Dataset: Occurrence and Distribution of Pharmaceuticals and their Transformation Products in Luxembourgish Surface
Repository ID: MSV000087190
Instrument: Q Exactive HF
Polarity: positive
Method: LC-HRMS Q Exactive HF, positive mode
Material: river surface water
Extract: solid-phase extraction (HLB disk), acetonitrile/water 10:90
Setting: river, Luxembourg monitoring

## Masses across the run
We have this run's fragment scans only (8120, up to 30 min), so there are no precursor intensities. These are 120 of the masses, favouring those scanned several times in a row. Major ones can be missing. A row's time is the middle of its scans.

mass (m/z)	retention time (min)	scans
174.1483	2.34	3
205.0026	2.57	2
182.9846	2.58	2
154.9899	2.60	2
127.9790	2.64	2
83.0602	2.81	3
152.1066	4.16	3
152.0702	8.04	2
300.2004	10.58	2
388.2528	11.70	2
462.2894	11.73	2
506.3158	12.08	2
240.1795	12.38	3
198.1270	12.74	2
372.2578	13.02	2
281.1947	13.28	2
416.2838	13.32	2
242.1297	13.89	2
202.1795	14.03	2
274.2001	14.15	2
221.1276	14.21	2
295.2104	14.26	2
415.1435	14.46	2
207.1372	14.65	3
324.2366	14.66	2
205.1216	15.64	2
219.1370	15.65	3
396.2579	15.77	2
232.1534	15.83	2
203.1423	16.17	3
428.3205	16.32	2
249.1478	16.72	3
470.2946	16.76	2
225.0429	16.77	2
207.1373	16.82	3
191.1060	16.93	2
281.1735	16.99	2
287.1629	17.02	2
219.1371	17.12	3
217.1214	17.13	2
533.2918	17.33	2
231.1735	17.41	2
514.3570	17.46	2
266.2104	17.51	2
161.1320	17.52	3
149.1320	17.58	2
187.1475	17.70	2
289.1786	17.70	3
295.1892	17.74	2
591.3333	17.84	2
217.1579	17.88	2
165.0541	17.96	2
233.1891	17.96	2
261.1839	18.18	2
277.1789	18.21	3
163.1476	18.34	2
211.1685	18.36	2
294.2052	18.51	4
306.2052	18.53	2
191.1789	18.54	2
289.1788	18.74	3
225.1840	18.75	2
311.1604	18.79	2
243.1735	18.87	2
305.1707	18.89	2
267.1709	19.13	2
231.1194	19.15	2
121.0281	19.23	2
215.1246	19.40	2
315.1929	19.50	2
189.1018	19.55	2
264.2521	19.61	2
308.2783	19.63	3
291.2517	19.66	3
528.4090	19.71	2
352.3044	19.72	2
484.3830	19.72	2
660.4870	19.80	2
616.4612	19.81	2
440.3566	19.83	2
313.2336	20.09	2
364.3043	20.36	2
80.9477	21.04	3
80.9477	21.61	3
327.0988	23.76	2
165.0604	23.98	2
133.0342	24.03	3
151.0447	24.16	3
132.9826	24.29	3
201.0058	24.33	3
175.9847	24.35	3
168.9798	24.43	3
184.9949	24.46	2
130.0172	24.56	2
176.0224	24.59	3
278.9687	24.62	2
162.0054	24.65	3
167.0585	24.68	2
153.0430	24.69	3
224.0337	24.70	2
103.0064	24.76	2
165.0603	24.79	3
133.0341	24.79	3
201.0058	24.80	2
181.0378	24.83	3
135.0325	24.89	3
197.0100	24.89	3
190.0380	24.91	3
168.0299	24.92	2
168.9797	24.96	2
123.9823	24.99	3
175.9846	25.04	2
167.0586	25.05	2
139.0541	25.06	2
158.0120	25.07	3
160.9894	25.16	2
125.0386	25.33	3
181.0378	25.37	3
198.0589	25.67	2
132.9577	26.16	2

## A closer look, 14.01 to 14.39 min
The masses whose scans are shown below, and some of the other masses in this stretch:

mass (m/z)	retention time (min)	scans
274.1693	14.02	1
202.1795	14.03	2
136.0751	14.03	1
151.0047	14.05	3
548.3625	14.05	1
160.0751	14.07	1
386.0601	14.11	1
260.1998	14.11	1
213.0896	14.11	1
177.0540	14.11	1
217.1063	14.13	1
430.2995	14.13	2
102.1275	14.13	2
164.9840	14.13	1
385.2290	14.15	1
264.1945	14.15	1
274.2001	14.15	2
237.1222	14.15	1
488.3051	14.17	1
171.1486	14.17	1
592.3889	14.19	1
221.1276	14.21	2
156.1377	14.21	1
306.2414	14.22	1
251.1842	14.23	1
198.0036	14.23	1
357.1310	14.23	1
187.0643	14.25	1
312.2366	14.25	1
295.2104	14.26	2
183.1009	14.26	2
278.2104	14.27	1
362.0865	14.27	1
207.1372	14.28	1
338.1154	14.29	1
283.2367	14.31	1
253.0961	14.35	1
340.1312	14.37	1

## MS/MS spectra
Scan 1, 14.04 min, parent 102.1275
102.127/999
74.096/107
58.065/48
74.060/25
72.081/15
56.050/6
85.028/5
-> Likely Triethylamine, CCN(CC)CC (C6H15N, [M+H]+). Class: Organonitrogen compounds.
Peak formulas, by exact mass:
- 102.127 C6H16N+ precursor
- 74.096 C4H12N+
- 72.081 C4H10N+
- 58.065 C3H8N+
Possible structures for C6H15N [M+H]+ (probability):
- Triethylamine, CCN(CC)CC, p=0.77
- none of these, p=0.23

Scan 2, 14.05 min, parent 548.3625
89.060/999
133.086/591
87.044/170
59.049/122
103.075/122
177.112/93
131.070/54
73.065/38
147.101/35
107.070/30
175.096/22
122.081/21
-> Ion C24H54NO12+, likely [M+NH4]+ of C24H50O12; structure open.
Peak formulas, by exact mass:
- 177.112 C8H17O4+
- 133.086 C6H13O3+
- 131.070 C6H11O3+
- 103.075 C5H11O2+
- 89.060 C4H9O2+
- 87.044 C4H7O2+
- 59.049 C3H7O+
Possible structures for C24H50O12 [M+NH4]+ (probability):
- CCOCCOCCOCCOCCOCCOCCOCCOCCOCCOCCOCCO (in silico), p=0.13
- none of these, p=0.87

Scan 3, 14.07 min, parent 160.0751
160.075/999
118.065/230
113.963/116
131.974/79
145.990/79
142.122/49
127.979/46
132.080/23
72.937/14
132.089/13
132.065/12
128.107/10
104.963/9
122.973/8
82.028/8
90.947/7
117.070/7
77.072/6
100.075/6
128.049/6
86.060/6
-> Ion C10H10NO+, likely [M+H]+ of C10H9NO; structure open.

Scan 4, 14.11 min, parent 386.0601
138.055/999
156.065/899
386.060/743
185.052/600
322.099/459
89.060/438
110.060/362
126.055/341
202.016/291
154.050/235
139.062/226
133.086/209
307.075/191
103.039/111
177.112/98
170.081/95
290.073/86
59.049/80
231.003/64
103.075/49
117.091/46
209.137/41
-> Ion C15H14F2N3O5S+, likely [M+H]+ of C15H13F2N3O5S; structure open.
Peak formulas, by exact mass:
- 386.060 C15H14F2N3O5S+ precursor
- 322.099 C15H14F2N3O3+
- 307.075 C14H11F2N3O3+•
- 290.073 C14H10F2N3O2+
- 202.016 C7H8NO4S+
- 139.062 C7H9NO2+•
- 138.055 C7H8NO2+
- 126.055 C6H8NO2+
- 110.060 C6H8NO+
- 103.075 C5H11O2+
- 103.039 C4H7O3+
- 89.060 C4H9O2+
- 59.049 C3H7O+
Possible structures for C15H13F2N3O5S [M+H]+ (probability):
- COc1c(CS(=O)(=O)c2nc3ccc(OC(F)F)cc3[nH]2)[nH]ccc1=O (in silico), p=0.18
- none of these, p=0.82

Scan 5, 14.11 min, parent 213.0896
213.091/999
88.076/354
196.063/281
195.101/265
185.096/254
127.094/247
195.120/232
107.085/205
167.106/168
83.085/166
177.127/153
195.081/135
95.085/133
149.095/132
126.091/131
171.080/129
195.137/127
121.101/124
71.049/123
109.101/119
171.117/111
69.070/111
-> Tentative composition C14H13O2+. This spectrum alone may not be enough to confirm it.

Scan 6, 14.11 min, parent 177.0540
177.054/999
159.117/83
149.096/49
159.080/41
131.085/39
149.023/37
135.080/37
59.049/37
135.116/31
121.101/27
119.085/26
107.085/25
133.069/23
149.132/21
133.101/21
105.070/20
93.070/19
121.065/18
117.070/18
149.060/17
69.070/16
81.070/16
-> Tentative composition C10H9O3+.

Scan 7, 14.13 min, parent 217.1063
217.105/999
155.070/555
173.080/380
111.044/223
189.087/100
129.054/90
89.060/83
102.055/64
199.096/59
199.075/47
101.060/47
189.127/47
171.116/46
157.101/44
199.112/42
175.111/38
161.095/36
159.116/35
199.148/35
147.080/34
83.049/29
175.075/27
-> Neutral losses: H2O to 199.096. By mass alone: 89.060 C4H9O2+. Formula: undetermined. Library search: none.

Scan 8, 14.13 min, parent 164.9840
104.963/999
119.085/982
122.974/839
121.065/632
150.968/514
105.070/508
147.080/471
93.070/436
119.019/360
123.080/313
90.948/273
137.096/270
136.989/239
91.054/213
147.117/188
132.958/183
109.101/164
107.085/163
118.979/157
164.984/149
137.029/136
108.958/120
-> Reads as iron adduct ion (FeC3H9O4+).

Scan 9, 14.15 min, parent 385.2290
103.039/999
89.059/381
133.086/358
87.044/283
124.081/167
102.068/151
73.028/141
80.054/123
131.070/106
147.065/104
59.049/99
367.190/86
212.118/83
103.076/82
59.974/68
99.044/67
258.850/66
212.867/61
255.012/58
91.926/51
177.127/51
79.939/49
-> By mass alone: 103.076 C5H11O2+, 103.039 C4H7O3+, 89.059 C4H9O2+, 87.044 C4H7O2+, 73.028 C3H5O2+, 59.049 C3H7O+. Often a marker: 89.059 (polyethylene glycol unit); isomers are possible. Formula: undetermined. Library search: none.

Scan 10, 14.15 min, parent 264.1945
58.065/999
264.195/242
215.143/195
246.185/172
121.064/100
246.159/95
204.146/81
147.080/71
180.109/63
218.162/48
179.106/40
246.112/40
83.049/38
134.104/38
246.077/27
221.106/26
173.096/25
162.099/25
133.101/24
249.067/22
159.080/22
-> Ion C16H26NO2+, likely [M+H]+ of C16H25NO2; structure open.
Peak formulas, by exact mass:
- 264.195 C16H26NO2+ precursor
- 246.185 C16H24NO+
- 215.143 C15H19O+
- 179.106 C11H15O2+
- 147.080 C10H11O+
- 121.064 C8H9O+
- 58.065 C3H8N+

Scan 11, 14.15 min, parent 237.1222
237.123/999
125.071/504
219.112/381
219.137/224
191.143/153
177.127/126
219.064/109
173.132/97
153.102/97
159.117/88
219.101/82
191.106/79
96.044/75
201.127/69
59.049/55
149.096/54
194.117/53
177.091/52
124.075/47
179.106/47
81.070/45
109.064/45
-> Tentative composition C12H17N2O3+.
Peak formulas, by exact mass:
- 237.123 C12H17N2O3+ precursor
- 219.112 C12H15N2O2+
- 194.117 C11H16NO2+
- 179.106 C11H15O2+
- 177.091 C11H13O2+
- 153.102 C8H13N2O+
- 149.096 C10H13O+
- 125.071 C6H9N2O+
- 124.075 C7H10NO+
- 109.064 C7H9O+
- 96.044 C5H6NO+
- 81.070 C6H9+
- 59.049 C3H7O+

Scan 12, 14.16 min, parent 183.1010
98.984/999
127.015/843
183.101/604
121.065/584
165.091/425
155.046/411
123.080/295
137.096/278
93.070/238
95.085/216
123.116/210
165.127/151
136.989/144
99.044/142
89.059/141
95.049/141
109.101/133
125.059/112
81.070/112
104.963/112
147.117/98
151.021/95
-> Neutral losses: H2O to 165.091, CH2O2 to 137.096, C2H4O2 to 123.080, C2H2O3 to 109.101. By mass alone: 123.116 C9H15+, 109.101 C8H13+, 95.085 C7H11+, 93.070 C7H9+, 89.059 C4H9O2+, 81.070 C6H9+. Formula: undetermined. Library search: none.

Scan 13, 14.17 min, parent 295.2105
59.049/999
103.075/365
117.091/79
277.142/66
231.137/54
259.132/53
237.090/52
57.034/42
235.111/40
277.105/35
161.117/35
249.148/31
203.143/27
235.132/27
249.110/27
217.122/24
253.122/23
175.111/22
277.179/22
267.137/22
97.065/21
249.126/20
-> Ion C14H31O6+, likely [M+H]+ of C14H30O6; structure open. This scan alone may not settle the call.
Peak formulas, by exact mass:
- 117.091 C6H13O2+
- 103.075 C5H11O2+
- 59.049 C3H7O+
- 57.034 C3H5O+

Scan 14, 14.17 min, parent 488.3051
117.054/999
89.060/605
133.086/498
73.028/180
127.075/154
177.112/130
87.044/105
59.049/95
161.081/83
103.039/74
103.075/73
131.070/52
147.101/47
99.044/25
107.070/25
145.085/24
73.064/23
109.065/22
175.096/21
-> Ion C21H46NO11+, likely [M+NH4]+ of C21H42O11; structure open.
Peak formulas, by exact mass:
- 177.112 C8H17O4+
- 161.081 C7H13O4+
- 147.101 C7H15O3+
- 133.086 C6H13O3+
- 131.070 C6H11O3+
- 127.075 C7H11O2+
- 117.054 C5H9O3+
- 103.075 C5H11O2+
- 103.039 C4H7O3+
- 89.060 C4H9O2+
- 87.044 C4H7O2+
- 73.028 C3H5O2+
- 59.049 C3H7O+
Possible structures for C21H42O11 [M+NH4]+ (probability):
- CCOCCOCCOCCOCCOCCOCCOCCOCCOCC(=O)OC, p=0.40
- CCOC(=O)CCOCCOCCOCCOCCOCCOCCOCCOCCO, p=0.25
- none of these, p=0.35

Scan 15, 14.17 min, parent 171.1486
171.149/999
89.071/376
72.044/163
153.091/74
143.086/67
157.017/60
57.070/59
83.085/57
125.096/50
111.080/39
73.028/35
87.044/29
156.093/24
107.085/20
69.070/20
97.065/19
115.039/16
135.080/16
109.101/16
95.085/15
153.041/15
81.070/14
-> [M+H]+ of C9H18N2O; a weak lead is 3-Cyclohexyl-1,1-dimethylurea, CN(C)C(=O)NC1CCCCC1 or something close to it.
Peak formulas, by exact mass:
- 171.149 C9H19N2O+ precursor
- 125.096 C8H13O+
- 111.080 C7H11O+
- 109.101 C8H13+
- 107.085 C8H11+
- 97.065 C6H9O+
- 89.071 C3H9N2O+
- 83.085 C6H11+
- 72.044 C3H6NO+
- 69.070 C5H9+
- 57.070 C4H9+
Possible structures for C9H18N2O [M+H]+ (probability):
- 3-Cyclohexyl-1,1-dimethylurea, CN(C)C(=O)NC1CCCCC1, p=0.36
- none of these, p=0.64

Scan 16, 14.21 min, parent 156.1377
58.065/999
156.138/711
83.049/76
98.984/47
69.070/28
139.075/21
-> [M+H]+ of C9H17NO; a weak lead is Triacetonamine, CC1(C)CC(=O)CC(C)(C)N1 or something close to it.
Peak formulas, by exact mass:
- 156.138 C9H18NO+ precursor
- 83.049 C5H7O+
- 58.065 C3H8N+
Possible structures for C9H17NO [M+H]+ (probability):
- Triacetonamine, CC1(C)CC(=O)CC(C)(C)N1, p=0.44
- none of these, p=0.56

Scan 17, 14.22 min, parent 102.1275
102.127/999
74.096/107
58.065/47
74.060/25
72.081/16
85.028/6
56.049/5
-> Likely Triethylamine, CCN(CC)CC (C6H15N, [M+H]+).
Peak formulas, by exact mass:
- 102.127 C6H16N+ precursor
- 74.096 C4H12N+
- 72.081 C4H10N+
- 58.065 C3H8N+
Possible structures for C6H15N [M+H]+ (probability):
- Triethylamine, CCN(CC)CC, p=0.77
- none of these, p=0.23

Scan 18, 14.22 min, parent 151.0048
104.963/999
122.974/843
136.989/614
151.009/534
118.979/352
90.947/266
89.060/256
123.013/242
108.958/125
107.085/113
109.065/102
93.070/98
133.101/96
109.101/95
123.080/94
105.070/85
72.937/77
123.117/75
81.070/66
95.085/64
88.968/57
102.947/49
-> Likely inorganic or metal-containing ion.

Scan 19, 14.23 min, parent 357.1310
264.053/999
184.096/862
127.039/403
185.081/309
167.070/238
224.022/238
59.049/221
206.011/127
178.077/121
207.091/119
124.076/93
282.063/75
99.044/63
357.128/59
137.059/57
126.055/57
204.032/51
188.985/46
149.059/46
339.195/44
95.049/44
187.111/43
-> [M+NH4]+ of topiramate (C12H21NO8S); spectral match. CC1(C)OC2COC3(COS(N)(=O)=O)OC(C)(C)OC3C2O1 Isomers are not excluded.
Peak formulas, by exact mass:
- 357.128 C12H25N2O8S+ precursor
- 282.063 C9H16NO7S+
- 264.053 C9H14NO6S+
- 224.022 C6H10NO6S+
- 188.985 C6H5O5S+
- 185.081 C9H13O4+
- 184.096 C9H14NO3+
- 167.070 C9H11O3+
- 149.059 C9H9O2+
- 137.059 C8H9O2+
- 127.039 C6H7O3+
- 126.055 C6H8NO2+
- 124.076 C7H10NO+
- 99.044 C5H7O2+
- 95.049 C6H7O+
- 59.049 C3H7O+

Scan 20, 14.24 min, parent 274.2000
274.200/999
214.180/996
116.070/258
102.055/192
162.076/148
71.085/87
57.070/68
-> Ion C14H28NO4+, likely [M+H]+ of C14H27NO4; structure open.
Peak formulas, by exact mass:
- 274.200 C14H28NO4+ precursor
- 214.180 C12H24NO2+
- 162.076 C6H12NO4+
- 116.070 C5H10NO2+
- 102.055 C4H8NO2+
- 71.085 C5H11+
- 57.070 C4H9+
Possible structures for C14H27NO4 [M+H]+ (probability):
- 3-[2-carboxyethyl(octyl)amino]propanoic acid, CCCCCCCCN(CCC(=O)O)CCC(=O)O, p=0.36
- 3-[2-carboxyethyl(2-ethylhexyl)amino]propanoic acid, CCCCC(CC)CN(CCC(=O)O)CCC(=O)O, p=0.18
- none of these, p=0.46

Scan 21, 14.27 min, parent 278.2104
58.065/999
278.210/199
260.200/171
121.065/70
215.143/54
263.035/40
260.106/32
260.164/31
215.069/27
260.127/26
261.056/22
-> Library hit: Venlafaxine; C17H27NO2; [M+H]+; COc1ccc(C(CN(C)C)C2(O)CCCCC2)cc1. Alternative with the same formula: Zenidolol (Cc1ccc(OCC(O)C(C)NC(C)C)c2c1CCC2).
Peak formulas, by exact mass:
- 278.210 C17H28NO2+ precursor
- 260.200 C17H26NO+
- 215.143 C15H19O+
- 121.065 C8H9O+
- 58.065 C3H8N+

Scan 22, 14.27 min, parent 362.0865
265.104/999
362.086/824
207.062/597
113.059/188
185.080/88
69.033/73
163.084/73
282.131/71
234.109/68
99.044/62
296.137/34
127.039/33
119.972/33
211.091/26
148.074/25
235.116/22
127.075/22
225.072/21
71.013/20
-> Comes out with scan 19, and together they fit one molecule, C12H21NO8S, as [M+NH4]+ there and [M+Na]+ here. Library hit: topiramate; C12H21NO8S; [M+Na]+; CC1(C)OC2COC3(COS(N)(=O)=O)OC(C)(C)OC3C2O1. Isomers are not excluded.
Peak formulas, by exact mass:
- 362.086 C12H21NNaO8S+ precursor
- 282.131 C12H21NNaO5+
- 265.104 C12H18NaO5+
- 225.072 C9H14NaO5+
- 207.062 C9H12NaO4+
- 185.080 C9H13O4+
- 127.075 C7H11O2+
- 127.039 C6H7O3+
- 113.059 C6H9O2+
- 99.044 C5H7O2+
- 71.013 C3H3O2+
- 69.033 C4H5O+

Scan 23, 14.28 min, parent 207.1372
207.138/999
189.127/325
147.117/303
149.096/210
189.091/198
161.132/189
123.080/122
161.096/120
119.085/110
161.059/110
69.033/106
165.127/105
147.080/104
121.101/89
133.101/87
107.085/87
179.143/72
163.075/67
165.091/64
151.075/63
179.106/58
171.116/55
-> Ion C13H19O2+, likely [M+H]+ of C13H18O2; structure open.
Peak formulas, by exact mass:
- 207.138 C13H19O2+ precursor
- 189.127 C13H17O+
- 179.143 C12H19O+
- 179.106 C11H15O2+
- 171.116 C13H15+
- 165.127 C11H17O+
- 165.091 C10H13O2+
- 163.075 C10H11O2+
- 161.132 C12H17+
- 161.096 C11H13O+
- 151.075 C9H11O2+
- 149.096 C10H13O+
- 147.117 C11H15+
- 147.080 C10H11O+
- 133.101 C10H13+
- 123.080 C8H11O+
- 121.101 C9H13+
- 119.085 C9H11+
- 107.085 C8H11+
- 69.033 C4H5O+
Possible structures for C13H18O2 [M+H]+ (probability):
- 4-Oxo-b-ionone, CC(=O)C=CC1=C(C)C(=O)CCC1(C)C, p=0.07
- CC1=CCC2(O1)C(C)=CC(=O)CC2(C)C, p=0.06
- 3,5,5-trimethyl-4-[(E)-3-oxobut-1-enyl]cyclohex-3-en-1-one, CC(=O)C=CC1=C(C)CC(=O)CC1(C)C, p=0.05
- none of these, p=0.82

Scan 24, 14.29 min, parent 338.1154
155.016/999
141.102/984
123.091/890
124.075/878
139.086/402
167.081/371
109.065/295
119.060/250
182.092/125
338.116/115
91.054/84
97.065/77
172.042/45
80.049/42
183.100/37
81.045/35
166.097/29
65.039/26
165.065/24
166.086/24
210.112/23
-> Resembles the [M+H]+ spectrum of Gliclazide (Cc1ccc(S(=O)(=O)NC(=O)NN2CC3CCCC3C2)cc1, m/z 324.1376); the precursor differs by +O -H2. So [M+H]+ of C15H19N3O4S. The scaffold is a hypothesis.
Peak formulas, by exact mass:
- 338.116 C15H20N3O4S+ precursor
- 182.092 C8H12N3O2+
- 172.042 C7H10NO2S+
- 167.081 C8H11N2O2+
- 166.097 C8H12N3O+
- 165.065 C8H9N2O2+
- 155.016 C7H7O2S+
- 141.102 C7H13N2O+
- 139.086 C7H11N2O+
- 124.075 C7H10NO+
- 119.060 C7H7N2+
- 109.065 C7H9O+
- 97.065 C6H9O+
- 91.054 C7H7+
- 65.039 C5H5+

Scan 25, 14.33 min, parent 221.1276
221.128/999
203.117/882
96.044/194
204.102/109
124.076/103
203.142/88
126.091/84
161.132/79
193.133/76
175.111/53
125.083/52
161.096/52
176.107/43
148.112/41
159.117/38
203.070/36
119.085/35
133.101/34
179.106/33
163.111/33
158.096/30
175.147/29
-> Ion C12H17N2O2+, likely [M+H]+ of C12H16N2O2; structure open.
Peak formulas, by exact mass:
- 221.128 C12H17N2O2+ precursor
- 204.102 C12H14NO2+
- 203.117 C12H15N2O+
- 193.133 C11H17N2O+
- 176.107 C11H14NO+
- 161.096 C11H13O+
- 148.112 C10H14N+
- 126.091 C7H12NO+
- 124.076 C7H10NO+
- 96.044 C5H6NO+

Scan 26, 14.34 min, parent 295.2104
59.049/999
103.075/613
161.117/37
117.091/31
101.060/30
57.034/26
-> Ion C14H31O6+, likely [M+H]+ of C14H30O6; structure open.
Peak formulas, by exact mass:
- 103.075 C5H11O2+
- 59.049 C3H7O+
Possible structures for C14H30O6 [M+H]+ (probability):
- CC(O)COC(C)COC(C)COC(C)COCCO (in silico), p=0.13
- none of these, p=0.87

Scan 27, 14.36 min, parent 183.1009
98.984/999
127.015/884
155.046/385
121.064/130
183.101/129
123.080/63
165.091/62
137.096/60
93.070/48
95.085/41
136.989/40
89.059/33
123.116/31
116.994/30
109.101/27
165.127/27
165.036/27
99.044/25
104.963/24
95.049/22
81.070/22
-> The ion is C10H15O3+. Some main peaks are unassigned, so the spectrum may be mixed.

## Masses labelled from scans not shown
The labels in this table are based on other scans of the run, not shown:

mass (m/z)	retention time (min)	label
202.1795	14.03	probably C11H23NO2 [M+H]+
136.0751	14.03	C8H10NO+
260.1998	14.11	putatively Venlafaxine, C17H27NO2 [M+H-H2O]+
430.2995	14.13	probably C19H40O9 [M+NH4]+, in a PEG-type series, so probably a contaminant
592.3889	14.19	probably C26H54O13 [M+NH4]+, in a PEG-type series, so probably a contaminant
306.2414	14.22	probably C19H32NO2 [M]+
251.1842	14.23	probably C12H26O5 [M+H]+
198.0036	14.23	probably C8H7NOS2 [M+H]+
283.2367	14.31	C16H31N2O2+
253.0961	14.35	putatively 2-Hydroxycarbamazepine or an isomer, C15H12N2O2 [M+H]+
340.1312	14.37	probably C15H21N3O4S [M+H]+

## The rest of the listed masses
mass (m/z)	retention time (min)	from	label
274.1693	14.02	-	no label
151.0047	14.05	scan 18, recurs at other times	probably an inorganic or metal-containing ion (perhaps background, or a peak's tail)
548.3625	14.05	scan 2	probably C24H50O12 [M+NH4]+, in a PEG-type series, so probably a contaminant
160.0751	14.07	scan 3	probably C10H9NO [M+H]+
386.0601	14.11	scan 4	probably C15H13F2N3O5S [M+H]+
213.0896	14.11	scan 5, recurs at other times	tentatively C14H13O2+ (perhaps background, or a peak's tail)
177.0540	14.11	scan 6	tentatively C10H9O3+
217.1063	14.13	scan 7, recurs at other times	no label (perhaps background, or a peak's tail)
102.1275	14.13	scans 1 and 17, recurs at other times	likely Triethylamine, C6H15N [M+H]+, usually a lab contaminant (perhaps background, or a peak's tail)
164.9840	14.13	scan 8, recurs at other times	probably an iron adduct ion (perhaps background, or a peak's tail)
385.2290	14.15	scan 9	no label
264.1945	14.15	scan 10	probably C16H25NO2 [M+H]+
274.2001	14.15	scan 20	probably C14H27NO4 [M+H]+
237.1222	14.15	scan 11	tentatively C12H17N2O3+
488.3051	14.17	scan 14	probably C21H42O11 [M+NH4]+
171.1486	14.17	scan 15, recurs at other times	tentatively 3-Cyclohexyl-1,1-dimethylurea or an isomer, C9H18N2O [M+H]+ (perhaps background, or a peak's tail)
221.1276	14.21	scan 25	probably C12H16N2O2 [M+H]+
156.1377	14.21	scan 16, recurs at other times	tentatively Triacetonamine or an isomer, C9H17NO [M+H]+, usually a lab contaminant (perhaps background, or a peak's tail)
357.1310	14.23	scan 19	putatively topiramate or an isomer, C12H21NO8S [M+NH4]+
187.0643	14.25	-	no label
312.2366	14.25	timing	probably [M+NH4]+ of the molecule that gives 295.2104 (C14H30O6)
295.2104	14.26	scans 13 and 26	probably C14H30O6 [M+H]+
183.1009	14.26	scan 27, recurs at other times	probably C10H15O3+ (the spectrum may be mixed) (perhaps background, or a peak's tail)
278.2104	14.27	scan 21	putatively Venlafaxine or an isomer, C17H27NO2 [M+H]+
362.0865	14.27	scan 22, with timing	probably [M+Na]+ of the molecule that gives 357.1310 (putatively topiramate or an isomer)
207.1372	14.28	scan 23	probably C13H18O2 [M+H]+
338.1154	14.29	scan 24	probably C15H19N3O4S [M+H]+

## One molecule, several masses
- At 14.23 min, 2 masses probably come from one molecule, putatively topiramate or an isomer (C12H21NO8S): 357.1310 [M+NH4]+ and 362.0865 [M+Na]+.
- At 14.26 min, 2 masses probably come from one molecule, C14H30O6: 295.2104 [M+H]+ and 312.2366 [M+NH4]+.